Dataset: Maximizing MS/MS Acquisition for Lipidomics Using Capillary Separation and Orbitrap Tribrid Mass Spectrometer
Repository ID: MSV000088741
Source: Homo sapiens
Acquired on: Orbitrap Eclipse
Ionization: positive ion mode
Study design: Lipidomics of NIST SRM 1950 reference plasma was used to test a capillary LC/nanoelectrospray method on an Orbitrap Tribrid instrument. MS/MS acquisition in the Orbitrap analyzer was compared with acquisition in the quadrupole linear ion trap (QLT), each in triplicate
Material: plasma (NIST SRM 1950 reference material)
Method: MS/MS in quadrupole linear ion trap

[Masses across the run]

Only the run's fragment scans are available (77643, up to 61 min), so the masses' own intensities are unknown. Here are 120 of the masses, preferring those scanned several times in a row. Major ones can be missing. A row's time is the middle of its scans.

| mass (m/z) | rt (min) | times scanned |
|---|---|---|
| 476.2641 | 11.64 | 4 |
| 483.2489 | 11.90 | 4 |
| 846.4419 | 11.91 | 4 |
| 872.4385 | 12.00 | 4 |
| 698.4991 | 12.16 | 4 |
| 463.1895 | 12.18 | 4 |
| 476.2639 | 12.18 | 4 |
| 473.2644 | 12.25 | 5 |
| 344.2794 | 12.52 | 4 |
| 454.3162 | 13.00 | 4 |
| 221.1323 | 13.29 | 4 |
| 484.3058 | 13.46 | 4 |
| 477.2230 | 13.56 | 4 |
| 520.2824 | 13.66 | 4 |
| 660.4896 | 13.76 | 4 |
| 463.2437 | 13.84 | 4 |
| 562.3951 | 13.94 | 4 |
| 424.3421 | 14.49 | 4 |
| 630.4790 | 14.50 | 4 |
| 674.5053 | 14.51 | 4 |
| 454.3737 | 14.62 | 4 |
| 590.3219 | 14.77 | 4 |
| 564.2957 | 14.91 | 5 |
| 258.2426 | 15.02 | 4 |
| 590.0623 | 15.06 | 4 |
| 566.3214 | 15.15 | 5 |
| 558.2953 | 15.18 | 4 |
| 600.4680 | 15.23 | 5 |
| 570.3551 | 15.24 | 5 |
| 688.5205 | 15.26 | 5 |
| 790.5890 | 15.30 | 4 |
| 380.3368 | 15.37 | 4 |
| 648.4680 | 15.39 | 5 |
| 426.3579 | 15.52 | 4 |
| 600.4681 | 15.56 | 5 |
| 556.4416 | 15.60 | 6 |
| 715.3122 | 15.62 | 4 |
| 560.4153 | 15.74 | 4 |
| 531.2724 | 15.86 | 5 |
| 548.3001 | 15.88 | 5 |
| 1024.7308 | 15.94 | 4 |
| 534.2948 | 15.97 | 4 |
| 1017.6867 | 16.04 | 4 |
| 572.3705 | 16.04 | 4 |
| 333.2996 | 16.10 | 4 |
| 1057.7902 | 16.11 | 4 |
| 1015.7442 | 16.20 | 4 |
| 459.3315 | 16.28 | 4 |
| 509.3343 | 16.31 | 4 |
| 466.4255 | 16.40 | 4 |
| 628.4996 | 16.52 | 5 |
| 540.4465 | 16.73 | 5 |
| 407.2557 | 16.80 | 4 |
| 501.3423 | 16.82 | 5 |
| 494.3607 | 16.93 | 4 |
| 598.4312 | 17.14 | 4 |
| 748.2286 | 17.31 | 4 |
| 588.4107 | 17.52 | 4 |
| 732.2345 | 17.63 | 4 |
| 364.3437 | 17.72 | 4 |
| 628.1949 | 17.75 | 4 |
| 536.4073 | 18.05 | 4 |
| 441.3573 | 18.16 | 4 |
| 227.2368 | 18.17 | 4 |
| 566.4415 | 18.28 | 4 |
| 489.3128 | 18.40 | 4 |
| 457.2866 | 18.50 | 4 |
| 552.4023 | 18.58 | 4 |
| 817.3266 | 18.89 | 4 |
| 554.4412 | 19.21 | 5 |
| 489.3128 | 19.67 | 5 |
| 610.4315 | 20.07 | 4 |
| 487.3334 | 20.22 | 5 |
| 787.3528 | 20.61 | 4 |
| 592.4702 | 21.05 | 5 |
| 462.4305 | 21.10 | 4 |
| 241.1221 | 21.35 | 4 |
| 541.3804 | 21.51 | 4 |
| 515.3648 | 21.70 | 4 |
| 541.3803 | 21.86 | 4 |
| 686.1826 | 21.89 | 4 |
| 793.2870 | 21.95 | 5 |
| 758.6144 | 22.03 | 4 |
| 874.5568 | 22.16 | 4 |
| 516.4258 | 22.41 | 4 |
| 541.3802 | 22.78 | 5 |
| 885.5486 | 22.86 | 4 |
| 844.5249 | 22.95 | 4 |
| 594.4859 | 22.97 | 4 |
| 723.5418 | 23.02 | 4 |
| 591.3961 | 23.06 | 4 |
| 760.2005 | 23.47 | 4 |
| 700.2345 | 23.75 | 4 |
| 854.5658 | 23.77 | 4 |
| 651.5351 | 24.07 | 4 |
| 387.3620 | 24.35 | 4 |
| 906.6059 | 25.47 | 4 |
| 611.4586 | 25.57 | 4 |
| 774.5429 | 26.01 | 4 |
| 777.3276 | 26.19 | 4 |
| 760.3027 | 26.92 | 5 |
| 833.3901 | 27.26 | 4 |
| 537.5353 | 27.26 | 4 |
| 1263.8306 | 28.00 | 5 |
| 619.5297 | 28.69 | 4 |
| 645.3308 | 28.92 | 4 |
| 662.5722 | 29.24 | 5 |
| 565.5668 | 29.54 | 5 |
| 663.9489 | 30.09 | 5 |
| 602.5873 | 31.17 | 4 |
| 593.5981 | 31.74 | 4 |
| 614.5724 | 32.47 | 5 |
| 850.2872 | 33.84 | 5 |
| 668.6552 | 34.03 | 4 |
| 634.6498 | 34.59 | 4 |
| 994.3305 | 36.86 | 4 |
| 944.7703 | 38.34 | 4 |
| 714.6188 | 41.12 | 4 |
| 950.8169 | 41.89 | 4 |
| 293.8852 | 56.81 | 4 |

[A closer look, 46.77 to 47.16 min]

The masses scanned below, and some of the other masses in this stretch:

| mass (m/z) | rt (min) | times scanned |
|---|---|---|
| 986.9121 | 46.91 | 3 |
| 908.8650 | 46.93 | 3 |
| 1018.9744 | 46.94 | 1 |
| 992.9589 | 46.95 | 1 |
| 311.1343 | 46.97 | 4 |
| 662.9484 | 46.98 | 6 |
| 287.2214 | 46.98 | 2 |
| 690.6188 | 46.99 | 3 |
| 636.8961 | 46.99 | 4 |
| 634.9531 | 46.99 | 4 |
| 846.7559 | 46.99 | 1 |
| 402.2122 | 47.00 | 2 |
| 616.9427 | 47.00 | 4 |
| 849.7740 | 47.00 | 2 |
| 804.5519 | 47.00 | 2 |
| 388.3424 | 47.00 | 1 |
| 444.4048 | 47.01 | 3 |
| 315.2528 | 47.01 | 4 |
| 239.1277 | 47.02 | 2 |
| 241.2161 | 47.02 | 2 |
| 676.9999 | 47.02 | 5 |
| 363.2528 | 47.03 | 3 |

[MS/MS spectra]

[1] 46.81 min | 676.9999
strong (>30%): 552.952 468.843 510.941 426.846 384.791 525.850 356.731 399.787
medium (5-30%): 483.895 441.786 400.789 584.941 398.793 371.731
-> Likely inorganic or metal-containing ion.

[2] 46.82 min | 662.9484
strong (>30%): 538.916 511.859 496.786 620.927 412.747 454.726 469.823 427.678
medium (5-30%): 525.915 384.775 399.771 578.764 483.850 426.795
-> Likely inorganic or metal-containing ion.

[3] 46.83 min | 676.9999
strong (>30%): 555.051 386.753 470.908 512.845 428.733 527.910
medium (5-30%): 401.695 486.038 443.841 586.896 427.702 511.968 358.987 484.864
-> Likely inorganic or metal-containing ion.

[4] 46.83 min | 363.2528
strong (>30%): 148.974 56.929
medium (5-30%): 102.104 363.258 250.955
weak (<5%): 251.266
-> Best ion formula, uncertain: C22H35O4+. Much of the strong signal is not assigned to this ion.

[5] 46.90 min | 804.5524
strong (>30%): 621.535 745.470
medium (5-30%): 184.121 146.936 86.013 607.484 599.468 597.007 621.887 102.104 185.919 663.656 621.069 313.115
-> Best ion formula, uncertain: C44H80NNaO8P+.
Peaks: 599.468 = C41H61NO2+•

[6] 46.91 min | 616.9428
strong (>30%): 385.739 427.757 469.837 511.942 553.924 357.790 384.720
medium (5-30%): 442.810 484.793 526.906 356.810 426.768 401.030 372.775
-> Likely inorganic or metal-containing ion.

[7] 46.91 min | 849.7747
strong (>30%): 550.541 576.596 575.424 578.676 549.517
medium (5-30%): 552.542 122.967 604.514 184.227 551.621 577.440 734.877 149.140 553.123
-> Best ion formula, uncertain: C53H102NO6+. What was isolated is the M+1 isotope of that ion.

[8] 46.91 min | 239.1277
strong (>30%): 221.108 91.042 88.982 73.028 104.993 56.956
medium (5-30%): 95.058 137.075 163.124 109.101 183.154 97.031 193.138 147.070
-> No confident formula. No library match.

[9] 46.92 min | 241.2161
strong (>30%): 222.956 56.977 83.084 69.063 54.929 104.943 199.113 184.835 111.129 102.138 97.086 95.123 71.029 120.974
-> Best ion formula, uncertain: C15H29O2+. Much of the strong signal is not assigned to this ion.

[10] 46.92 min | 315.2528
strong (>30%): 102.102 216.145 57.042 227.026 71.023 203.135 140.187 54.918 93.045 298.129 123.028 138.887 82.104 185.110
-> No confident formula. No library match.

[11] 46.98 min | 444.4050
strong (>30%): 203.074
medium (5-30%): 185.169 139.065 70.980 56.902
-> Best ion formula, uncertain: C26H54NO4+. This scan alone may not settle the call.

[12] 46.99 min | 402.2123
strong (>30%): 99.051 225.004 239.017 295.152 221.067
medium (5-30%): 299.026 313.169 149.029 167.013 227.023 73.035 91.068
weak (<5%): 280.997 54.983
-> Likely siloxane background ion. This scan alone may not settle the call.

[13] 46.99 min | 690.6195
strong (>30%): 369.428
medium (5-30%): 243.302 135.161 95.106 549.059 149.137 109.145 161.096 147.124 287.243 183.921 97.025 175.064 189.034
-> Best ion formula, uncertain: C47H80NO2+. This scan alone may not settle the call. Much of the strong signal is not assigned to this ion.

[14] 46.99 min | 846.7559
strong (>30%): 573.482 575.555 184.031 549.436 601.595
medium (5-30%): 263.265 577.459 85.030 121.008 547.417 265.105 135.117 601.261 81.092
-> Best ion formula, uncertain: C53H100NO6+. Much of the strong signal is not assigned to this ion.

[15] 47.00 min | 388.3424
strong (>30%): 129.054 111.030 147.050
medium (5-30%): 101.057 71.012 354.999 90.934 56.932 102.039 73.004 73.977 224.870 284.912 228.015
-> Best ion formula, uncertain: C22H46NO4+.

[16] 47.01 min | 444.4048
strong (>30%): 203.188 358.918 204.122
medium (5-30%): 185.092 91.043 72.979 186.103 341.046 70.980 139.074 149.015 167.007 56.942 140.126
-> Best ion formula, uncertain: C26H54NO4+.

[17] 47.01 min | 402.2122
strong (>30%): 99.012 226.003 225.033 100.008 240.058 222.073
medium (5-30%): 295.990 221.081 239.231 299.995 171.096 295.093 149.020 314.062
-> Likely siloxane background ion. This scan alone may not settle the call.

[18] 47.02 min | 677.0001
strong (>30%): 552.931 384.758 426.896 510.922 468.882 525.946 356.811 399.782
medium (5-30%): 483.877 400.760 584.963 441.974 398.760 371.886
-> Likely inorganic or metal-containing ion.

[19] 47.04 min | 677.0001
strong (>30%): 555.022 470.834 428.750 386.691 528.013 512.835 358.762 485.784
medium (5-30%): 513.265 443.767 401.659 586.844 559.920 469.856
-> Likely inorganic or metal-containing ion.

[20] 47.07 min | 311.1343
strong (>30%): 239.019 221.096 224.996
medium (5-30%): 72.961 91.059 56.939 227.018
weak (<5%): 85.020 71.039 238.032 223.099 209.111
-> Likely siloxane background ion. This scan alone may not settle the call.

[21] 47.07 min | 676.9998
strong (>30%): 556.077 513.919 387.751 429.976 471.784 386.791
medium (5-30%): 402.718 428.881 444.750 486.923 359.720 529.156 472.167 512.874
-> Likely inorganic or metal-containing ion.

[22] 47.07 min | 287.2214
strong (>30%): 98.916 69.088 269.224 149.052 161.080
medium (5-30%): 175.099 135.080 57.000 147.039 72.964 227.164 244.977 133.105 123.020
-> No confident formula. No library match.

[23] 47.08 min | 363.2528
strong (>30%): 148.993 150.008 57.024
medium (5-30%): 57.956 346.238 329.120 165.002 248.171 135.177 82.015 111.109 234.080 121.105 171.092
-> Best ion formula, uncertain: C22H35O4+. Much of the strong signal is not assigned to this ion.

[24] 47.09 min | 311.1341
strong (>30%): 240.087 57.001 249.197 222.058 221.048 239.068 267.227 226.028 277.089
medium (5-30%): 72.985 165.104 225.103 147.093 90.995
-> Likely siloxane background ion. This scan alone may not settle the call.

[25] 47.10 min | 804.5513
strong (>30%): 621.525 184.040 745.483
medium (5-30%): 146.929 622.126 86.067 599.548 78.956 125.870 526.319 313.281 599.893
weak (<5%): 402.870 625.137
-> Best ion formula, uncertain: C44H80NNaO8P+.

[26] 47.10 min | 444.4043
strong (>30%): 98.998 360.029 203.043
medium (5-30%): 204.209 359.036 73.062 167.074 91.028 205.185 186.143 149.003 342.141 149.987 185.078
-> Composition C26H54NO4+; not identified further. This scan alone may not settle the call. Much of the strong signal is not assigned to this ion.

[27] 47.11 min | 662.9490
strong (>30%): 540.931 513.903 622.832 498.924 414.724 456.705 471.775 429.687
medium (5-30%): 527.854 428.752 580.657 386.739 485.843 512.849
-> Likely inorganic or metal-containing ion.

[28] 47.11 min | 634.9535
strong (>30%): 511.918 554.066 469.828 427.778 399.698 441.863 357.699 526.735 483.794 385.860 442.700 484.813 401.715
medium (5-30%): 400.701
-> Likely inorganic or metal-containing ion.

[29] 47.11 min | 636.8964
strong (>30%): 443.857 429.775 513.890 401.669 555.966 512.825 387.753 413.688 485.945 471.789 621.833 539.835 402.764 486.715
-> Likely inorganic or metal-containing ion.

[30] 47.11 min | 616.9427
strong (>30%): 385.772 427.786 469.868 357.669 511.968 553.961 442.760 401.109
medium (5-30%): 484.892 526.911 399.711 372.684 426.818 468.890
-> Likely inorganic or metal-containing ion.

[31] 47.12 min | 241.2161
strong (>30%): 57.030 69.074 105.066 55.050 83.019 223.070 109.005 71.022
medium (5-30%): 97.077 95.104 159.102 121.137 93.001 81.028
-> Best ion formula, uncertain: C15H29O2+. Much of the strong signal is not assigned to this ion.

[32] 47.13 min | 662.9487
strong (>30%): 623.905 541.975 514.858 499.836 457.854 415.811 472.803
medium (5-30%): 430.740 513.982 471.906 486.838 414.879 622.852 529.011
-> Likely inorganic or metal-containing ion.

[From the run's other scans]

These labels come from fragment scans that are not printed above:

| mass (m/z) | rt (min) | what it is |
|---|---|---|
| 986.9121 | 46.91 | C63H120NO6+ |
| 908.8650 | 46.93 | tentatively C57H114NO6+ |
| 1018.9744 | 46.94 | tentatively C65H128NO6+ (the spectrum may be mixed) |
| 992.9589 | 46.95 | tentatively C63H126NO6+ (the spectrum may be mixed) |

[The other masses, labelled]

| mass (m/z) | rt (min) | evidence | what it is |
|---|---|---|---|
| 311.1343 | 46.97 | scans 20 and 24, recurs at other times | probably a siloxane background ion (perhaps background, or a peak's tail) |
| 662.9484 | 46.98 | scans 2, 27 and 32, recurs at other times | probably an inorganic or metal-containing ion (perhaps background, or a peak's tail) |
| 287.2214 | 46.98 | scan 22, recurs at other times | no label (perhaps background, or a peak's tail) |
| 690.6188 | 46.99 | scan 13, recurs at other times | tentatively C47H80NO2+ (the spectrum may be mixed) (perhaps background, or a peak's tail) |
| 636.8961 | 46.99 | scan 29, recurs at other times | probably an inorganic or metal-containing ion (perhaps background, or a peak's tail) |
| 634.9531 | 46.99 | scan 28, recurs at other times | probably an inorganic or metal-containing ion (perhaps background, or a peak's tail) |
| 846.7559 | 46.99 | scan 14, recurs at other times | tentatively C53H100NO6+ (the spectrum may be mixed) (perhaps background, or a peak's tail) |
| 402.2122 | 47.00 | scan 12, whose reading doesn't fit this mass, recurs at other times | no label (perhaps background, or a peak's tail) |
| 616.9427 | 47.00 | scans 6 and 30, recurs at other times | probably an inorganic or metal-containing ion (perhaps background, or a peak's tail) |
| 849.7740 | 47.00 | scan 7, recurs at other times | perhaps an isotope peak of C53H102NO6+ (perhaps background, or a peak's tail) |
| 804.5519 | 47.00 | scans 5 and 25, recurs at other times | tentatively C44H80NNaO8P+ (perhaps background, or a peak's tail) |
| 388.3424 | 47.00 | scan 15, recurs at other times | tentatively C22H46NO4+ (perhaps background, or a peak's tail) |
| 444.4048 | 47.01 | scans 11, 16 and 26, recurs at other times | tentatively C26H54NO4+ (perhaps background, or a peak's tail) |
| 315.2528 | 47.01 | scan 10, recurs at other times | no label (perhaps background, or a peak's tail) |
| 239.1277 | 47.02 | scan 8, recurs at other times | no label (perhaps background, or a peak's tail) |
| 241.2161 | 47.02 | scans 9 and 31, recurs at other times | tentatively C15H29O2+ (the spectrum may be mixed) (perhaps background, or a peak's tail) |
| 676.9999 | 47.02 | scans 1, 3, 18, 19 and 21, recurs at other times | probably an inorganic or metal-containing ion (perhaps background, or a peak's tail) |
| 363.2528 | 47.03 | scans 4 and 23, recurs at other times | tentatively C22H35O4+ (the spectrum may be mixed) (perhaps background, or a peak's tail) |